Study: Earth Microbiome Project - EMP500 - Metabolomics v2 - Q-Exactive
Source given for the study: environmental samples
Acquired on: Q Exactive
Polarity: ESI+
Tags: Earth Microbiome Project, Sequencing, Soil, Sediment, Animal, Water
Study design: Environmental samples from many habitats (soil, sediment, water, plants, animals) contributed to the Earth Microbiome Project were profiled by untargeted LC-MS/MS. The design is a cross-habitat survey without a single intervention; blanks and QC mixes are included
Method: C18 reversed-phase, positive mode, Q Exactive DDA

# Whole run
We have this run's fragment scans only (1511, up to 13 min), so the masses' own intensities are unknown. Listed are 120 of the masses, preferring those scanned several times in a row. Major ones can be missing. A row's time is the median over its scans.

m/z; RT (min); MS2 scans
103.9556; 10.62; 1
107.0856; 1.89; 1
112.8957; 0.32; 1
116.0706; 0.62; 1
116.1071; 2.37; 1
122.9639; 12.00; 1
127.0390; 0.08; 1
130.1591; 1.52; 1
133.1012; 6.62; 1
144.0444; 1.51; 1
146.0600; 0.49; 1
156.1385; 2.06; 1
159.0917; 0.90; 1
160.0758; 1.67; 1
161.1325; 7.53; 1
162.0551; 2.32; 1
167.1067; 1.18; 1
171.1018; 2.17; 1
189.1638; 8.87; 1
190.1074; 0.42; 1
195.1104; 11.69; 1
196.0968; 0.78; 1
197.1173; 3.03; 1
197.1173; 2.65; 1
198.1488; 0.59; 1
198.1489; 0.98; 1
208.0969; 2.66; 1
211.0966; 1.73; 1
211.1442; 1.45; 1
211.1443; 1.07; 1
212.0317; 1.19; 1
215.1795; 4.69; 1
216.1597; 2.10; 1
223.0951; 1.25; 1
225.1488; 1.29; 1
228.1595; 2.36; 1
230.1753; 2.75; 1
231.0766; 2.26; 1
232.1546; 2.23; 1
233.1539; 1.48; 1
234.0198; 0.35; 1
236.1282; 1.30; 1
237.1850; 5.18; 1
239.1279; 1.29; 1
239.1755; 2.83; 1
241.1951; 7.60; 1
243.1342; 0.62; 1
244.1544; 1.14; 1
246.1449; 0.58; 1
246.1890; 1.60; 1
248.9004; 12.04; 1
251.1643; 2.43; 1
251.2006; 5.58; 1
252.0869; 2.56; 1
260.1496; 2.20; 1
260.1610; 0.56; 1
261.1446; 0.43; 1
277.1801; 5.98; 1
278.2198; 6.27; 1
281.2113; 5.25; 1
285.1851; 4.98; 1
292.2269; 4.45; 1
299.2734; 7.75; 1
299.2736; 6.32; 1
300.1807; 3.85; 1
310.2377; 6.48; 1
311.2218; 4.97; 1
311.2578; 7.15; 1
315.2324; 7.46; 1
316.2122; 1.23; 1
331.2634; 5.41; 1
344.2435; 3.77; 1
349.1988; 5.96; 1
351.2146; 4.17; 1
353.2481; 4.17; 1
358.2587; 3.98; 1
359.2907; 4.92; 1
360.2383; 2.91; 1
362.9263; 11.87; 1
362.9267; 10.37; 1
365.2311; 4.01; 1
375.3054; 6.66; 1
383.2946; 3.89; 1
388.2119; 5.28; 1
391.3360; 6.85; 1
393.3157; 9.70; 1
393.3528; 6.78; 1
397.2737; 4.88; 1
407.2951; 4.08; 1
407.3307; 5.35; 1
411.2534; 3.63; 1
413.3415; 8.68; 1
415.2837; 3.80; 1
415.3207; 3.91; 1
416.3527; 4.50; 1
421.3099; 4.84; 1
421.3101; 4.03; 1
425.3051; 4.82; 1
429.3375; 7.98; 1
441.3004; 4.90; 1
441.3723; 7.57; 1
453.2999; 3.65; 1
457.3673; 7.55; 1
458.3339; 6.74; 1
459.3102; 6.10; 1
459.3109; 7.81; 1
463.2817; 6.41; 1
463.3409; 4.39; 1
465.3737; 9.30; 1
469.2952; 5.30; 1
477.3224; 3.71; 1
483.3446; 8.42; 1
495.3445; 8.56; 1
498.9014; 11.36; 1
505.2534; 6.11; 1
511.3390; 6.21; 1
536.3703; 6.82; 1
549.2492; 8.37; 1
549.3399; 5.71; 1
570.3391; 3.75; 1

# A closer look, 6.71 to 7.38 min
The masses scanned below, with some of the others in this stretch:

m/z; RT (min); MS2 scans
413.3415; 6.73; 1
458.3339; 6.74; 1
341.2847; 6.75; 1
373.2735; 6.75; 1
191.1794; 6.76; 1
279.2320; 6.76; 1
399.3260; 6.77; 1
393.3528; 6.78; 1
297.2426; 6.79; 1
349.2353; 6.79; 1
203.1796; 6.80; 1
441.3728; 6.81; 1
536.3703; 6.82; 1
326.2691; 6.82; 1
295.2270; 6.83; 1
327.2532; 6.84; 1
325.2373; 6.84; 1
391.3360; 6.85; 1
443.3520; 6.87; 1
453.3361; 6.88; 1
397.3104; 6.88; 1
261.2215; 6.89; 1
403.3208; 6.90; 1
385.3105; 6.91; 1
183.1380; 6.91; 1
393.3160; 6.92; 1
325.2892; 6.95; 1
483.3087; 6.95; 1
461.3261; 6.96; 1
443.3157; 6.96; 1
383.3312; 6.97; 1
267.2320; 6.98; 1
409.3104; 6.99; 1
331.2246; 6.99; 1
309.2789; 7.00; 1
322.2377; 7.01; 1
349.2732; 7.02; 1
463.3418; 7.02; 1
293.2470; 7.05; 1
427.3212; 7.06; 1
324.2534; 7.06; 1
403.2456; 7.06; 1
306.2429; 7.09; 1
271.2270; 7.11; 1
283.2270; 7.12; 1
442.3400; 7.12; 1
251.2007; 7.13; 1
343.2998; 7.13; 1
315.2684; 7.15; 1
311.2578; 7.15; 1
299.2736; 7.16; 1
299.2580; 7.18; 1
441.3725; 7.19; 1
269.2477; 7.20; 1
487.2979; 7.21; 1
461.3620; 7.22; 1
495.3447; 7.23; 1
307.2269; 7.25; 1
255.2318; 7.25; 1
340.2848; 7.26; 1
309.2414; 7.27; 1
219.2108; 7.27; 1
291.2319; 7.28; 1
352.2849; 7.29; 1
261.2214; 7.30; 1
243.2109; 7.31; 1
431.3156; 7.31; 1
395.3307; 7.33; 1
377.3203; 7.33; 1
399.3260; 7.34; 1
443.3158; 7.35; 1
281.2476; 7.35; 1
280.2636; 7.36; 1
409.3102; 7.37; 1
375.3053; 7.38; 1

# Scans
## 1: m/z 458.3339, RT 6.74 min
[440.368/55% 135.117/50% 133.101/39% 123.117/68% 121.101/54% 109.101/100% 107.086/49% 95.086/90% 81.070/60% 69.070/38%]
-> Ion formula C29H45O4+; adduct and structure open. The selected precursor is its M+1 isotope peak.

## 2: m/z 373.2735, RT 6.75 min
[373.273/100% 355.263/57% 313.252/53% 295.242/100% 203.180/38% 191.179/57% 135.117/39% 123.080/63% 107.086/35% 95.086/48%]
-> Ion formula C24H37O3+; adduct and structure open.

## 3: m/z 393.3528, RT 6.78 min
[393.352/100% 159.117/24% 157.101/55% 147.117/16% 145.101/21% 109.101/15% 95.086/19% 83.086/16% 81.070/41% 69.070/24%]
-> Ion formula probably C29H45+.

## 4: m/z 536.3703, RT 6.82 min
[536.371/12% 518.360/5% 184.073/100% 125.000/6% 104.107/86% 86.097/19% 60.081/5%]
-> Lipid: LPC 19:1 (C27H54NO7P, [M+H]+).

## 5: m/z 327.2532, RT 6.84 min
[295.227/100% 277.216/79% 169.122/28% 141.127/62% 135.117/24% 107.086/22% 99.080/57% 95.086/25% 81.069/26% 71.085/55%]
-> Likely formula C19H34O4 ([M+H]+, ion C19H35O4+).
Candidates for C19H34O4 [M+H]+, with the chance of each:
- 0.12 CCCCCC(=O)CCCC(=O)CCCCCCCC(=O)OC (in silico)
- 0.88 none of these

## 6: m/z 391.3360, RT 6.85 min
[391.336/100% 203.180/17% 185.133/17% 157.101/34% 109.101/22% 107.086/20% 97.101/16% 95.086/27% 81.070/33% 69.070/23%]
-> Ion formula C29H43+; adduct and structure open. Another ion of the same compound would help confirm this.

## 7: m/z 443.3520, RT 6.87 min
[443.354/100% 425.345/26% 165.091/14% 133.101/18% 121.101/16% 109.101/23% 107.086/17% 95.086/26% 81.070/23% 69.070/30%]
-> Likely formula C29H46O3 ([M+H]+, ion C29H47O3+).

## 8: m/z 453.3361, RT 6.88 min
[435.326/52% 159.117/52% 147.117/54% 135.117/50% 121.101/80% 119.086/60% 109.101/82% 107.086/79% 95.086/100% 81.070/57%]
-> [M+H-H2O]+ of enoxolone (C30H46O4); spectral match. CC1(C(=O)O)CCC2(C)CCC3(C)C(=CC(=O)C4C5(C)CCC(O)C(C)(C)C5CCC43C)C2C1

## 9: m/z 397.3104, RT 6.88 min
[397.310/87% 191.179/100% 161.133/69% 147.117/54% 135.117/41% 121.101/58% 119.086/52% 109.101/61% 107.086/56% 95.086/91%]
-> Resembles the [M+H-H2O]+ spectrum of Trametenolic acid (CC(C)=CCCC(C(=O)O)C1CCC2(C)C3=C(CCC12C)C1(C)CCC(O)C(C)(C)C1CC3, m/z 439.3571); the precursor differs by -C3H6. That gives C27H41O2+. Treat the relationship as a lead only.

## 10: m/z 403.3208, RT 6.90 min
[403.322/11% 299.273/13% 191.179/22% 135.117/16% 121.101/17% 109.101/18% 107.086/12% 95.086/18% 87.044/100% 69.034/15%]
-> Ion formula C26H43O3+; adduct and structure open.

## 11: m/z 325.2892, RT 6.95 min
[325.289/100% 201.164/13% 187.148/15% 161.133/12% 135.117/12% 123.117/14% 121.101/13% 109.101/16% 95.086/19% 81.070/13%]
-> Ion formula C24H37+; adduct and structure open.

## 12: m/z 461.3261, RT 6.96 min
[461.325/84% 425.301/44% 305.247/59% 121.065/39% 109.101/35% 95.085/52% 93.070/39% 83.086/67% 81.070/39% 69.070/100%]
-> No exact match. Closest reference: Ergosterol peroxide, CC(C)C(C)C=CC(C)C1CCC2C1(C)CCC1C23C=CC2(CC(O)CCC12C)OO3 ([M+H]+ 429.3363), shifted by +31.9898 (+O2). Ion C28H45O5+, neutral C28H44O5. The formula is firmer than the structure.

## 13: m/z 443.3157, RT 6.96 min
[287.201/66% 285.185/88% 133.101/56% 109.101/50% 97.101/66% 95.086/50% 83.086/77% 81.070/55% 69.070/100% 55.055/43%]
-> Comes out with scan 12, and the two masses fit one molecule, C28H44O5, as [M+H]+ there and [M+H-H2O]+ here. That would make the ion C28H43O4+.

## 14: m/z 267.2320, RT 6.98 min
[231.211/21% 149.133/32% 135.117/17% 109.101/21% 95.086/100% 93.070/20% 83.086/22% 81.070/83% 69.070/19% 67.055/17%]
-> Ion formula C17H31O2+; adduct and structure open.

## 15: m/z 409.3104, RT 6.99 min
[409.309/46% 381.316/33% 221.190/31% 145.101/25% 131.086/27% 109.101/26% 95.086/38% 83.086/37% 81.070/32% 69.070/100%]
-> Ion formula probably C28H41O2+.

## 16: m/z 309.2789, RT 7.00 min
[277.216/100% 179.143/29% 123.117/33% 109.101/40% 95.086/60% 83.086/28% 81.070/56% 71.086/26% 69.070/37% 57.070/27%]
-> Ion formula C20H37O2+; adduct and structure open.

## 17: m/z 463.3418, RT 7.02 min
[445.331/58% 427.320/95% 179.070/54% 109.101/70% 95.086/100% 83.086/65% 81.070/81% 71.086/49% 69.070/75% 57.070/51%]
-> Ion formula C28H47O5+; adduct and structure open.

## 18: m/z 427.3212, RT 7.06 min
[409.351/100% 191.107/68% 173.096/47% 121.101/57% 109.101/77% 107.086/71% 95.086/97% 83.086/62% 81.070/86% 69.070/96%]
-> Ion formula C28H43O3+; adduct and structure open. Likely class: Steroids and steroid derivatives.

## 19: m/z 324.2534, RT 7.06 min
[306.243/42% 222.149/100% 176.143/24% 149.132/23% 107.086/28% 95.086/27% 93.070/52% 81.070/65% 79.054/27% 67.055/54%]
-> Likely formula C19H33NO3 ([M+H]+, ion C19H34NO3+).

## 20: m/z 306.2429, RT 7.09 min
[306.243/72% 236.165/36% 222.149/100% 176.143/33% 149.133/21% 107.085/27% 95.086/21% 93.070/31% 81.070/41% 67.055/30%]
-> Elutes with scan 19, and together they fit one molecule, C19H33NO3, as [M+H]+ there and [M+H-H2O]+ here. The ion is then C19H32NO2+.

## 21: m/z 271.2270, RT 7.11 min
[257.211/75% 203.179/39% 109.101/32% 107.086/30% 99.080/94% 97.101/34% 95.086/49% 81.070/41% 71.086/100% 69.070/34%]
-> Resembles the [M+H-H2O]+ spectrum of FA 18:1;O2 (m/z 297.2424); the precursor differs by -C2H2. That gives C16H31O3+. The scaffold is a hypothesis.

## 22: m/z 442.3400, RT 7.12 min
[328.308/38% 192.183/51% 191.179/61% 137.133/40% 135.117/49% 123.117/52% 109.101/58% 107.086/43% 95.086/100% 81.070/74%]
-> Likely formula C29H44O3 ([M+H]+, ion C29H45O3+). Likely class: Prenol lipids. The selected precursor is its M+1 isotope peak.

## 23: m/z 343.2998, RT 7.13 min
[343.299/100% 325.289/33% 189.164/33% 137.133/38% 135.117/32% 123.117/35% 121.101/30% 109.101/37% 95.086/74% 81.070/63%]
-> Ion formula C24H39O+; adduct and structure open. Likely class: Steroids and steroid derivatives.

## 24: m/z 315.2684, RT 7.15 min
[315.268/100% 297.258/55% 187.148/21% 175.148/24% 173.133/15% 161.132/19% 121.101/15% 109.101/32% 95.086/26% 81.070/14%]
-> Ion formula C22H35O+; adduct and structure open.
Candidates, with the chance of each:
- 0.22 Ganaxolone, CC(=O)C1CCC2C3CCC4CC(C)(O)CCC4(C)C3CCC12C as [M+H-H2O]+
- 0.19 CC(=O)C1CCC2C3CC=C4CC(C)CCC4(C)C3CCC12C as [M+H]+
- 0.07 CC(=O)C1CCC2C1(C)CCC1C3(C)CCC(O)CC3CCC12C as [M+H-H2O]+
- 0.07 CC=C1CCC2C3CCC4CC(C)(O)CCC4(C)C3CC(O)C12C as [M+H-H2O]+
- 0.07 CC(CO)C1CCC2C3CC=C4CC(O)CCC4(C)C3CCC12C as [M+H-H2O]+
- 0.38 none of these

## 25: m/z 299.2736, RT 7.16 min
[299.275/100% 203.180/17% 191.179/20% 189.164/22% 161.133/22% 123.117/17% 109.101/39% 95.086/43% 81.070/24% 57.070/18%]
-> Ion formula C22H35+; adduct and structure open.

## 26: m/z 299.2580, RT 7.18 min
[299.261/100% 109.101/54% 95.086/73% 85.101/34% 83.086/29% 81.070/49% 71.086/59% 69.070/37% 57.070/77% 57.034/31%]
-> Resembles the [M+H-H2O]+ spectrum of MG 12:0 (m/z 257.2111); the precursor differs by +C3H6. Ion formula C18H35O3+. Likely change: C3H6 more (longer chain). The formula is firmer than the structure.

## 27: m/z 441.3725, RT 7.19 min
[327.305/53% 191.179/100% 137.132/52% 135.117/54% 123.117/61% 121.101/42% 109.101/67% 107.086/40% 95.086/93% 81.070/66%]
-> Tentative: 22-Hydoxy-2-hopen-1-one (C30H48O2, [M+H]+), CC(C)(O)C1CCC2(C)C1CCC1(C)C2CCC2C3(C)C(=O)C=CC(C)(C)C3CCC21C, or a close isomer.

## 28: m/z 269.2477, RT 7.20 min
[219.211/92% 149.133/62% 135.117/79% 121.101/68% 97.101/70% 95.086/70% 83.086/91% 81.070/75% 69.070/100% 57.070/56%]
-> Ion formula C17H33O2+; adduct and structure open. Likely class: Fatty Acyls.
Candidates for C17H34O3 [M+H-H2O]+, with the chance of each:
- 0.07 methyl 7-hydroxyhexadecanoate, CCCCCCCCCC(O)CCCCCC(=O)OC
- 0.07 methyl 10-hydroxyhexadecanoate, CCCCCCC(O)CCCCCCCCC(=O)OC
- 0.06 methyl 8-hydroxyhexadecanoate, CCCCCCCCC(O)CCCCCCC(=O)OC
- 0.05 methyl 6-hydroxyhexadecanoate, CCCCCCCCCCC(O)CCCCC(=O)OC
- 0.03 methyl 9-hydroxyhexadecanoate, CCCCCCCC(O)CCCCCCCC(=O)OC
- 0.72 none of these

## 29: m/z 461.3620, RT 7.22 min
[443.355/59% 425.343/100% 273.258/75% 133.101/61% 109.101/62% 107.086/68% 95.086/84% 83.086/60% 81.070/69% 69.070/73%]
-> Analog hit: Panaxatriol | CC1(C)CCCC(C)(C2CCC3(C)C2C(O)CC2C4(C)CCC(O)C(C)(C)C4C(O)CC23C)O1 | [M+H-H2O]+ | delta +1.9793 | +O -CH2. That gives C29H49O4+. The formula is firmer than the structure.

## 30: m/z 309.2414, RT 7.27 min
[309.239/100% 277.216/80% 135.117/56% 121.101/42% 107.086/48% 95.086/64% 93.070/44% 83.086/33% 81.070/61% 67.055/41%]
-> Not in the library, but it fragments like FA 18:2;O offset by +12.0000 = +C. So [M+H]+ of C19H32O3. The link is tentative.

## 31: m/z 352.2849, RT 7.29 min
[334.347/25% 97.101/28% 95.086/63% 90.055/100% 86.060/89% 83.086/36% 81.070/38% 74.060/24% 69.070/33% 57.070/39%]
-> Likely the lipid FA 18:2 amide of alanine (C21H37NO3, [M+H]+).

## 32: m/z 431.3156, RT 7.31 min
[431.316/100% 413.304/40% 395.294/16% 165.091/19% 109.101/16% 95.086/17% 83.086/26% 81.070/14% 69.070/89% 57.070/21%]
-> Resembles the [M+H]+ spectrum of Ergosterol peroxide (CC(C)C(C)C=CC(C)C1CCC2C1(C)CCC1C23C=CC2(CC(O)CCC12C)OO3, m/z 429.3363); the precursor differs by +O -CH2. Likely C27H42O4, observed as [M+H]+. Treat the relationship as a lead only.

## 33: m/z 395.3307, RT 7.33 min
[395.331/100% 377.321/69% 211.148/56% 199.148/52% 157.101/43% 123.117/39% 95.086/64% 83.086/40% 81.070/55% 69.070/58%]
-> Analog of Ergosterol (CC(C)C(C)C=CC(C)C1CCC2C3=CC=C4CC(O)CCC4(C)C3CCC21C); mass difference -2.0157, -H2. Formula C28H42O, [M+H]+. Reads as two fewer hydrogens (one more ring or double bond). The formula is firmer than the structure.

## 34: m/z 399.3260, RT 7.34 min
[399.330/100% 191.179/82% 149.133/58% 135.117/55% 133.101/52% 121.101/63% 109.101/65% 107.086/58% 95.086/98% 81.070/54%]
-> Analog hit: 24(S)-hydroxycholesterol | CC(C)C(O)CCC(C)C1CCC2C3CC=C4CC(O)CCC4(C)C3CCC12C | [M+H-H2O]+ | delta +13.9793 | +O -H2. That gives C27H43O2+. Most simply CH2 oxidized to a carbonyl, position undetermined. The formula is firmer than the structure.

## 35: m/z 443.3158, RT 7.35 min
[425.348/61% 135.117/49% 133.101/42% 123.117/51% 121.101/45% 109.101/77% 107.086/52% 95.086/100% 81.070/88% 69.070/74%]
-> Ion formula C28H43O4+; adduct and structure open. Another ion of the same compound would help confirm this.

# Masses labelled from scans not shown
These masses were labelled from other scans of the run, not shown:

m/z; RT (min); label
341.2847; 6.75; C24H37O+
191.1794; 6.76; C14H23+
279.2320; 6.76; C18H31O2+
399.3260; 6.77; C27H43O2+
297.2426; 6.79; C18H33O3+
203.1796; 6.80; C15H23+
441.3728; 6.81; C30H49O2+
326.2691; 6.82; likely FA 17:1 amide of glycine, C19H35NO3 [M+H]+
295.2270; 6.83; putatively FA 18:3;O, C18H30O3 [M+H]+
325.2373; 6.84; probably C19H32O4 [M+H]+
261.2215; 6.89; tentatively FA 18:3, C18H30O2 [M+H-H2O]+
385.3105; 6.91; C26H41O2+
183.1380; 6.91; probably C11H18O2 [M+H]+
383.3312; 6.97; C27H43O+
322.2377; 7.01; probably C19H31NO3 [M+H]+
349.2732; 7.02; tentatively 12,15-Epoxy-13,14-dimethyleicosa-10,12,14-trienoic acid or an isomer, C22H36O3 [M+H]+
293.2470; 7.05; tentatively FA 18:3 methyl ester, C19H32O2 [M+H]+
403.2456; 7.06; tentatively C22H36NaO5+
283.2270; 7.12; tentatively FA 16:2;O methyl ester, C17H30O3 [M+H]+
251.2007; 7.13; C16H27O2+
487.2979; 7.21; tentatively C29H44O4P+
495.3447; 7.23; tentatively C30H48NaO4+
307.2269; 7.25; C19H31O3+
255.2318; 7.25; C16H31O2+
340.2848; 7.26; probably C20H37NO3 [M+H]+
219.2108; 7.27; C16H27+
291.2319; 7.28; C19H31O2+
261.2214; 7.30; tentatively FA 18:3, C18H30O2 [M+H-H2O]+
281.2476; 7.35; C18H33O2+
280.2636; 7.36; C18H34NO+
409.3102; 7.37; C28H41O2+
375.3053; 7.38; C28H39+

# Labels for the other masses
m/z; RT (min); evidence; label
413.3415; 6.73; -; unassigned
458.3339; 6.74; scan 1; perhaps an isotope peak of C29H45O4+
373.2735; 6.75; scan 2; C24H37O3+
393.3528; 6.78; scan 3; tentatively C29H45+
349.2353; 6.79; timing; probably [M+Na]+ of the molecule that gives 327.2532 (C19H34O4)
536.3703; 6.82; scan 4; LPC 19:1, C27H54NO7P [M+H]+
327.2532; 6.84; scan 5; probably C19H34O4 [M+H]+
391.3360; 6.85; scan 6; probably C29H43+
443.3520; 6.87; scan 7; probably C29H46O3 [M+H]+
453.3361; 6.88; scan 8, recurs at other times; putatively enoxolone, C30H46O4 [M+H-H2O]+ (perhaps background, or a peak's tail)
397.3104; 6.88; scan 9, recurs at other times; C27H41O2+ (perhaps background, or a peak's tail)
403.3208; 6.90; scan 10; C26H43O3+
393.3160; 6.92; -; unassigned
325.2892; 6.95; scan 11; C24H37+
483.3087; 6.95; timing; probably [M+Na]+ of the molecule that gives 461.3261 (C28H44O5)
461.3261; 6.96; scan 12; probably C28H44O5 [M+H]+
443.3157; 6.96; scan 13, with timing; probably [M+H-H2O]+ of the molecule that gives 461.3261 (C28H44O5)
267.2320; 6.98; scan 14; C17H31O2+
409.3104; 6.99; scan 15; tentatively C28H41O2+
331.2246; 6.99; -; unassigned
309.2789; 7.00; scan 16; C20H37O2+
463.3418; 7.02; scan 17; C28H47O5+
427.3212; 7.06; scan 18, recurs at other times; C28H43O3+ (perhaps background, or a peak's tail)
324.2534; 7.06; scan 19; probably C19H33NO3 [M+H]+
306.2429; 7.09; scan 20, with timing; probably [M+H-H2O]+ of the molecule that gives 324.2534 (C19H33NO3)
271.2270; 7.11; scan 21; C16H31O3+
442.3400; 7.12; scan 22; perhaps an isotope peak of C29H45O3+
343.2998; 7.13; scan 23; C24H39O+
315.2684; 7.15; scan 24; C22H35O+
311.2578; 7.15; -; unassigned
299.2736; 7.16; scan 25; C22H35+
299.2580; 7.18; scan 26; C18H35O3+
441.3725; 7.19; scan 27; tentatively 22-Hydoxy-2-hopen-1-one or an isomer, C30H48O2 [M+H]+
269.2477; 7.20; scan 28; C17H33O2+
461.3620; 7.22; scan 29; C29H49O4+
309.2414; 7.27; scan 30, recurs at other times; probably C19H32O3 [M+H]+ (perhaps background, or a peak's tail)
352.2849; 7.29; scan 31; likely FA 18:2 amide of alanine, C21H37NO3 [M+H]+
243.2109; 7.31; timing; probably [M+H-2H2O]+ of the molecule that gives 261.2214 (tentatively FA 18:3)
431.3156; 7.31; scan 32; probably C27H42O4 [M+H]+
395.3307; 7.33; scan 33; probably C28H42O [M+H]+
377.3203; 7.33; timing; probably [M+H-H2O]+ of the molecule that gives 395.3307 (C28H42O)
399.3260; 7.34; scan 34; C27H43O2+
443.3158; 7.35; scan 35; probably C28H43O4+

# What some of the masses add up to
- At 6.84 min, 2 masses probably come from one molecule, C19H34O4: 327.2532 [M+H]+ and 349.2353 [M+Na]+.
- At 6.96 min, 3 masses probably come from one molecule, C28H44O5: 461.3261 [M+H]+, 483.3087 [M+Na]+ and 443.3157 [M+H-H2O]+.
- At 7.06 min, 2 masses probably come from one molecule, C19H33NO3: 324.2534 [M+H]+ and 306.2429 [M+H-H2O]+.
- At 7.30 min, 2 masses probably come from one molecule, tentatively FA 18:3 (C18H30O2): 261.2214 [M+H-H2O]+ and 243.2109 [M+H-2H2O]+.
- At 7.33 min, 2 masses probably come from one molecule, C28H42O: 395.3307 [M+H]+ and 377.3203 [M+H-H2O]+.